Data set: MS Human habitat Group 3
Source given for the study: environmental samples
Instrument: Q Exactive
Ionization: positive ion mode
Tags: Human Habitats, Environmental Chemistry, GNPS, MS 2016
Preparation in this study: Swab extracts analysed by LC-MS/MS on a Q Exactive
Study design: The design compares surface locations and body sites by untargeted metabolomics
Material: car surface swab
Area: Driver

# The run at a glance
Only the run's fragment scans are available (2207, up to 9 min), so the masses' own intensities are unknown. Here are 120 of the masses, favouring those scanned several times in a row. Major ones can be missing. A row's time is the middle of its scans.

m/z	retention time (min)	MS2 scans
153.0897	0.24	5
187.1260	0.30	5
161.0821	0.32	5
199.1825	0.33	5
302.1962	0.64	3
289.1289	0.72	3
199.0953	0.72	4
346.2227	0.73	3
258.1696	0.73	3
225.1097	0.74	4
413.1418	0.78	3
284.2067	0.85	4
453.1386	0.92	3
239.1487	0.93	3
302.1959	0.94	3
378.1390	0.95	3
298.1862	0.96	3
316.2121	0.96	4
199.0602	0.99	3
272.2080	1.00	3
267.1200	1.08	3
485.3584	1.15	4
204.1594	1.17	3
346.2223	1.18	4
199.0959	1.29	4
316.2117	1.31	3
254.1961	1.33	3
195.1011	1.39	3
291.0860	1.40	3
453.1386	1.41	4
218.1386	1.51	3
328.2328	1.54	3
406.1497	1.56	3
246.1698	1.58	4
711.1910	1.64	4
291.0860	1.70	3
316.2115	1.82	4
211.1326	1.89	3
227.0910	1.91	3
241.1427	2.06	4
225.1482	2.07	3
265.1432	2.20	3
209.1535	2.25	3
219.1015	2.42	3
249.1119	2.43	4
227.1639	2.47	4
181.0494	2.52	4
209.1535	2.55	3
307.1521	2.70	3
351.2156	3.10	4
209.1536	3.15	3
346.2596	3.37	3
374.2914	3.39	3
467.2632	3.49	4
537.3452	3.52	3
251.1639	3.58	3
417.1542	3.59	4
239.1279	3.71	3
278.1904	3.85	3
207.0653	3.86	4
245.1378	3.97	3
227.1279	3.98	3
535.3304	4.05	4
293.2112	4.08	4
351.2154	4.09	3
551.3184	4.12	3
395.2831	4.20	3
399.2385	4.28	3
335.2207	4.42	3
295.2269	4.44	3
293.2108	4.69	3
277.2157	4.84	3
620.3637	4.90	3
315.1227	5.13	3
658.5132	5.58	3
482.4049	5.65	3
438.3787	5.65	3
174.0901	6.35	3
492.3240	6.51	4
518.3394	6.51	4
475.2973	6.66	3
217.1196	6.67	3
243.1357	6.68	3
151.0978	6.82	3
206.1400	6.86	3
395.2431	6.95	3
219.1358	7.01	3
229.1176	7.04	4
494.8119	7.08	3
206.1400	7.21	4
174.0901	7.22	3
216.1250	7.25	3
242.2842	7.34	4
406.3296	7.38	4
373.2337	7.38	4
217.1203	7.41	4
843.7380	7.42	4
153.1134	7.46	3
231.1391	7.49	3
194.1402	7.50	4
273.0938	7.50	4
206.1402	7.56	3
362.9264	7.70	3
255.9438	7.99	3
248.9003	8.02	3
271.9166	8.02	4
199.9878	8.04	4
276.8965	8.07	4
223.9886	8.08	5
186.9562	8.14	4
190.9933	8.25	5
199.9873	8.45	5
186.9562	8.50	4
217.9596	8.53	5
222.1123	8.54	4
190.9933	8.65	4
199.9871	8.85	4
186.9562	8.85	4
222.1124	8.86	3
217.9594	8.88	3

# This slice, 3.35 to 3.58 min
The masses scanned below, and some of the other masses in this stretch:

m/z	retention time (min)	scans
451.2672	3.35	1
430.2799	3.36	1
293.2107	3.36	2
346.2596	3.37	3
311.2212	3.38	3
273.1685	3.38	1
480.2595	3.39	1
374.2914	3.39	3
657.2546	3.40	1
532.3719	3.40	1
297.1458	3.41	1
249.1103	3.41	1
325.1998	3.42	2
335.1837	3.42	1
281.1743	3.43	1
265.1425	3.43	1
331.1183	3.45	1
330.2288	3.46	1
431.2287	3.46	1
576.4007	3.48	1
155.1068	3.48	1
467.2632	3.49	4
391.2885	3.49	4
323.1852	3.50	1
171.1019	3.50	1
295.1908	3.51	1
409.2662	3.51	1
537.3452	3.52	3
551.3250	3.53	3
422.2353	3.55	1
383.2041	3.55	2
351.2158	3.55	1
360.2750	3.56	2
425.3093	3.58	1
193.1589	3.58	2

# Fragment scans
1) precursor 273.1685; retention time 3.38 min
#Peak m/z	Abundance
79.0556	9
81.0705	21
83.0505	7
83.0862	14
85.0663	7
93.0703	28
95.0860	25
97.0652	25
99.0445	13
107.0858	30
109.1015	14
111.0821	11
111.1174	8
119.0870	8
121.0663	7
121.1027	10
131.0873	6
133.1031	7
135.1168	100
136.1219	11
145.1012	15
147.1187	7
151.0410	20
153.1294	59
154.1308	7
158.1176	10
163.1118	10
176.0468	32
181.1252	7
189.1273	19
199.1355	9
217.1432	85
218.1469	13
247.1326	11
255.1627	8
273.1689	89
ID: C14H25O5+; most likely C14H24O5 as [M+H]+. No structure assigned. A better scan would help confirm this. (p = 0.73)

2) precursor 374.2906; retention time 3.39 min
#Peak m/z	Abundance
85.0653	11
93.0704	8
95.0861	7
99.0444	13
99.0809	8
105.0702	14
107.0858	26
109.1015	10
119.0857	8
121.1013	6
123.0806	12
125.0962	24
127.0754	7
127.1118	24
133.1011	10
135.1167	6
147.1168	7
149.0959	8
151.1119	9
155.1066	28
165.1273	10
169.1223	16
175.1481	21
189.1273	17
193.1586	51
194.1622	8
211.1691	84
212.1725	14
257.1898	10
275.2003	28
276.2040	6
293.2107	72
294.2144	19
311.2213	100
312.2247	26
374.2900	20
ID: Ion formula probably C20H40NO5+. A better scan would help confirm this. (p = 0.66)

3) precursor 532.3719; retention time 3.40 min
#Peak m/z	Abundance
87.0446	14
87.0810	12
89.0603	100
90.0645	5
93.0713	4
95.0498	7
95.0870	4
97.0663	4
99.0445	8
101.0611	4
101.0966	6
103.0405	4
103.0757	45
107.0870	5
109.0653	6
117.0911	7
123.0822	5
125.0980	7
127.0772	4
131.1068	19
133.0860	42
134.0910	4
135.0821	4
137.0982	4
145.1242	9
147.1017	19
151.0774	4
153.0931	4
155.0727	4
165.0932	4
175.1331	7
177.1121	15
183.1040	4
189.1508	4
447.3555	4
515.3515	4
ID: Ion formula probably C28H51N3NaO5+. The call may need more than this one scan. (p = 0.72)

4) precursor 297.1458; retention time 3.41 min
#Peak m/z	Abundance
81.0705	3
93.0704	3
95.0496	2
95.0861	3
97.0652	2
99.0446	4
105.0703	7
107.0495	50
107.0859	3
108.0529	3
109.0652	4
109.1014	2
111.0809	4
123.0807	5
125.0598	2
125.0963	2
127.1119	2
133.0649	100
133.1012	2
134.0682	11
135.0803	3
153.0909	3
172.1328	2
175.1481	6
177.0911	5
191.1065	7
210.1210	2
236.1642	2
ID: Ion formula probably C17H22NaO3+. Another ion of the same compound would help confirm this. (p = 0.66)

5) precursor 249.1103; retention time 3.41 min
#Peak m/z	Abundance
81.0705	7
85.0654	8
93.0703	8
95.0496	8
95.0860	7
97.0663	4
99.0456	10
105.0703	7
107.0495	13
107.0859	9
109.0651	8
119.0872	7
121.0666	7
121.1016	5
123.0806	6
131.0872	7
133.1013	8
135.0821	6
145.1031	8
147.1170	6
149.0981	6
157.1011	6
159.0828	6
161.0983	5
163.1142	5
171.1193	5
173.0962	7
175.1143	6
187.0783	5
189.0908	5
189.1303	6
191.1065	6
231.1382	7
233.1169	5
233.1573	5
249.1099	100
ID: Precursor loses C2H4O2 to 189.0908. Composition C12H18NaO4+; not identified further. Another ion of the same compound would help confirm this.

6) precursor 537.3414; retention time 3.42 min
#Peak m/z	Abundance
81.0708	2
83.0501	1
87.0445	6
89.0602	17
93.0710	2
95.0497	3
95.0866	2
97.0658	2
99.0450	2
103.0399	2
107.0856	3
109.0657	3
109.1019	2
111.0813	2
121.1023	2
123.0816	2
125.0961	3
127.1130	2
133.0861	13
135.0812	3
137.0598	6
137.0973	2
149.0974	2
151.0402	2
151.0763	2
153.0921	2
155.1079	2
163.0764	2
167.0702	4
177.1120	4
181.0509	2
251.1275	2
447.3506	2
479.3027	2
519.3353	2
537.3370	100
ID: Small ions: 133.0861 C6H13O3+, 107.0856 C8H11+, 95.0497 C6H7O+, 89.0602 C4H9O2+, 87.0445 C4H7O2+. Formula: undetermined. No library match.

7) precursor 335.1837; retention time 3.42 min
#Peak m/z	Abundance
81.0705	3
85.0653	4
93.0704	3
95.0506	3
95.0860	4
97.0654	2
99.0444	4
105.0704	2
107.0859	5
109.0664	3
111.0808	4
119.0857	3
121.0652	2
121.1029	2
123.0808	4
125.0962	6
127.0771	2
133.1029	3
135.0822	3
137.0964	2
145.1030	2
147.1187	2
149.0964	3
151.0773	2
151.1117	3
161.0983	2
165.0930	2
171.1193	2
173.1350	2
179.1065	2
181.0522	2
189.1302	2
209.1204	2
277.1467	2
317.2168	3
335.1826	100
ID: Ion formula probably C17H28NaO5+. A better scan would help confirm this. (p = 0.80)

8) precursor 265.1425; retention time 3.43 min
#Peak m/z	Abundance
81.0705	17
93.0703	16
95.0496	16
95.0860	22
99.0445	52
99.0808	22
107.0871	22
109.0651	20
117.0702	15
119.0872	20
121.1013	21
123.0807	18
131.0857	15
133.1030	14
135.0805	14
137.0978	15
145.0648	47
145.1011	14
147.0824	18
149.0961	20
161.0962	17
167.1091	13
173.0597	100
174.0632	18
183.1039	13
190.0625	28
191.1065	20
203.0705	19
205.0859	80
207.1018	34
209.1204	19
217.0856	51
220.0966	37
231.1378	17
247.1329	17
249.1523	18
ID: Precursor loses H2O to 247.1329. Small ions: 149.0961 C10H13O+, 109.0651 C7H9O+, 99.0808 C6H11O+, 99.0445 C5H7O2+, 95.0860 C7H11+. Formula candidates: C15H21O4+, score 0.55. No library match.

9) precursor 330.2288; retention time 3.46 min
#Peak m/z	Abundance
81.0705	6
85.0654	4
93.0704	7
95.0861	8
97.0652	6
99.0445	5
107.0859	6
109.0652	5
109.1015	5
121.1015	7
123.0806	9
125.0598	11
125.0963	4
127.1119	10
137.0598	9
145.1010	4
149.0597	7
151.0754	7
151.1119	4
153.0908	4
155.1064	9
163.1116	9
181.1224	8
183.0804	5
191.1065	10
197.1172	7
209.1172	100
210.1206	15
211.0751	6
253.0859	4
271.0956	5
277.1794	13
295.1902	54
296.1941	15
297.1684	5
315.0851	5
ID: C17H32NO5+; most likely C17H28O5 as [M+NH4]+. No structure assigned. Much of the strong signal is not assigned to this ion.

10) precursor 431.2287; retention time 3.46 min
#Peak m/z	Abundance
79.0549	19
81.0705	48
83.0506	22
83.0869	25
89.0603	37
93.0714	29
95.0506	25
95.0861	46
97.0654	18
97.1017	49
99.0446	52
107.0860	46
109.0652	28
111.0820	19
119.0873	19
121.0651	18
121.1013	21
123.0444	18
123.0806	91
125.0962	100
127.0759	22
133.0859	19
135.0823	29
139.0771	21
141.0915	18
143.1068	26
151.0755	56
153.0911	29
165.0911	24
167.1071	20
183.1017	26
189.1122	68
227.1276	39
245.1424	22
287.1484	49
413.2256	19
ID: Ion formula probably C21H35O9+.

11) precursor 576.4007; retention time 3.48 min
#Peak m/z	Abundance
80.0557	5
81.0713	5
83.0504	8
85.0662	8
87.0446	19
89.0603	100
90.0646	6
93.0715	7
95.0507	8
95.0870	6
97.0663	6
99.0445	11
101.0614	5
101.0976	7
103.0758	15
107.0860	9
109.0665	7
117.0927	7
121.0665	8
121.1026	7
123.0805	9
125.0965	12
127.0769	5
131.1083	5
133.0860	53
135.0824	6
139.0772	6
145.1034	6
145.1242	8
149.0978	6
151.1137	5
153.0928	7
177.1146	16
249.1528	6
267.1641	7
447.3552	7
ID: Small ions: 133.0860 C6H13O3+, 103.0758 C5H11O2+, 99.0445 C5H7O2+, 89.0603 C4H9O2+, 87.0446 C4H7O2+. Formula: undetermined. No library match.

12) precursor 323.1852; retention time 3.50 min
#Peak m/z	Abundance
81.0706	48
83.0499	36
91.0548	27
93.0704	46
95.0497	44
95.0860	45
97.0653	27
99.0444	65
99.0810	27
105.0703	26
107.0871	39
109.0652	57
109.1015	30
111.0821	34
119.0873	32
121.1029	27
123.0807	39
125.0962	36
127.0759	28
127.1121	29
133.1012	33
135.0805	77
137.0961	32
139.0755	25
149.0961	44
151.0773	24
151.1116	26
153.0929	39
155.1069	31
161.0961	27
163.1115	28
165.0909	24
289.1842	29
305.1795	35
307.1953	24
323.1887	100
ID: Small ions: 109.0652 C7H9O+, 99.0444 C5H7O2+, 95.0860 C7H11+, 93.0704 C7H9+, 81.0706 C6H9+. Formula: undetermined. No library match.

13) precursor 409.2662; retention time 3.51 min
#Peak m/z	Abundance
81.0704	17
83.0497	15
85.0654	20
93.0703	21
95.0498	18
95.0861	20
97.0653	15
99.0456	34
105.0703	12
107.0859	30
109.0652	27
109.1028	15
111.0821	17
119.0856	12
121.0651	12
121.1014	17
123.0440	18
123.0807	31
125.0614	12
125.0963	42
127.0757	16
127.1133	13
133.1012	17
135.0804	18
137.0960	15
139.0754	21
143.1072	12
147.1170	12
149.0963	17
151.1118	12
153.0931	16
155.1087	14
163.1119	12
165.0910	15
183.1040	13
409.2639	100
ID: Small ions: 109.0652 C7H9O+, 107.0859 C8H11+, 95.0861 C7H11+, 93.0703 C7H9+, 85.0654 C5H9O+. Formula: undetermined. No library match.

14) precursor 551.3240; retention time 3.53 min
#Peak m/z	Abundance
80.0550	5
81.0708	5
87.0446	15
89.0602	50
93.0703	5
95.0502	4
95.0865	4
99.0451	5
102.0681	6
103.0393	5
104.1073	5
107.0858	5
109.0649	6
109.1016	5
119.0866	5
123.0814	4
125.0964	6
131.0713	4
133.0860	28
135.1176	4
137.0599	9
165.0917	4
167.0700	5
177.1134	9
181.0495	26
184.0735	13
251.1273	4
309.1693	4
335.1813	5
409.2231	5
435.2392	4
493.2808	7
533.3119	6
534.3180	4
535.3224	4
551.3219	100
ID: Small ions: 133.0860 C6H13O3+, 109.0649 C7H9O+, 104.1073 C5H14NO+, 89.0602 C4H9O2+, 87.0446 C4H7O2+. Formula: undetermined. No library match.

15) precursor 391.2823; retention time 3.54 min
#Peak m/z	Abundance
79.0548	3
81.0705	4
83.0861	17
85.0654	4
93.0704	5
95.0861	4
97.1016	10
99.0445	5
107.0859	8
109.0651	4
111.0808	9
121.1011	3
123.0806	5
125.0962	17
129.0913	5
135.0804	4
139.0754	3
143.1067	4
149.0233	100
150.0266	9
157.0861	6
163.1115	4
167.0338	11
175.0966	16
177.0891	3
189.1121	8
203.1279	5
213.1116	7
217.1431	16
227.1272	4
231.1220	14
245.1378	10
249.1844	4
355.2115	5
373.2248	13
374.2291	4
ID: Ion formula probably C24H39O4+. A better scan would help confirm this. (p = 0.76)

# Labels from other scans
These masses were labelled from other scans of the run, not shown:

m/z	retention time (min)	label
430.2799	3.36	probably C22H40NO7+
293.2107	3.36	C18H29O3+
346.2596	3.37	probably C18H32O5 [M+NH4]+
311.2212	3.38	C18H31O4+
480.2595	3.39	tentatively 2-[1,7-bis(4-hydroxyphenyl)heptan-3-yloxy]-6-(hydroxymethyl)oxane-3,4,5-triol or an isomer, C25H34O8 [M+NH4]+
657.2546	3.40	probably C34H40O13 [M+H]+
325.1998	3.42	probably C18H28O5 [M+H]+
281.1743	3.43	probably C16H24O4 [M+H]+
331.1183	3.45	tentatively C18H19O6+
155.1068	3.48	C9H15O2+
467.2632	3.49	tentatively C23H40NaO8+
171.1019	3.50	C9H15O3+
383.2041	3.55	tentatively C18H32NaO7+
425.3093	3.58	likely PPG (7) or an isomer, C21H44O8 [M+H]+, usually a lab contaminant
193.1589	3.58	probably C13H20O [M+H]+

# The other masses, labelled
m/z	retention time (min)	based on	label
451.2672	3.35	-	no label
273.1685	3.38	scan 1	probably C14H24O5 [M+H]+
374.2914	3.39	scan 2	tentatively C20H40NO5+
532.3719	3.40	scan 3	tentatively C28H51N3NaO5+
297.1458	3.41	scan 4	tentatively C17H22NaO3+
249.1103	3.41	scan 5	probably C12H18NaO4+
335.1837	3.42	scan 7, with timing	probably [M+Na]+ of the molecule that gives 330.2288 (C17H28O5)
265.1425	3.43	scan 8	no label
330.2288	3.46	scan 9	probably C17H28O5 [M+NH4]+ (the spectrum may be mixed)
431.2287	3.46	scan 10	tentatively C21H35O9+
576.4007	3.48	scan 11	no label
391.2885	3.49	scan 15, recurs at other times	tentatively C24H39O4+ (perhaps background, or a peak's tail)
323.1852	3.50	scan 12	no label
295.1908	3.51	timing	probably [M+H-H2O]+ of the molecule that gives 330.2288 (C17H28O5)
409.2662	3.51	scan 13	no label
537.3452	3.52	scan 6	no label
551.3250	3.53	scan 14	no label
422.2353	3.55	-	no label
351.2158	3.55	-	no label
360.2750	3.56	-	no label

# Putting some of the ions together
- At 3.46 min, 3 masses probably come from one molecule, C17H28O5: 330.2288 [M+NH4]+, 335.1837 [M+Na]+ and 295.1908 [M+H-H2O]+.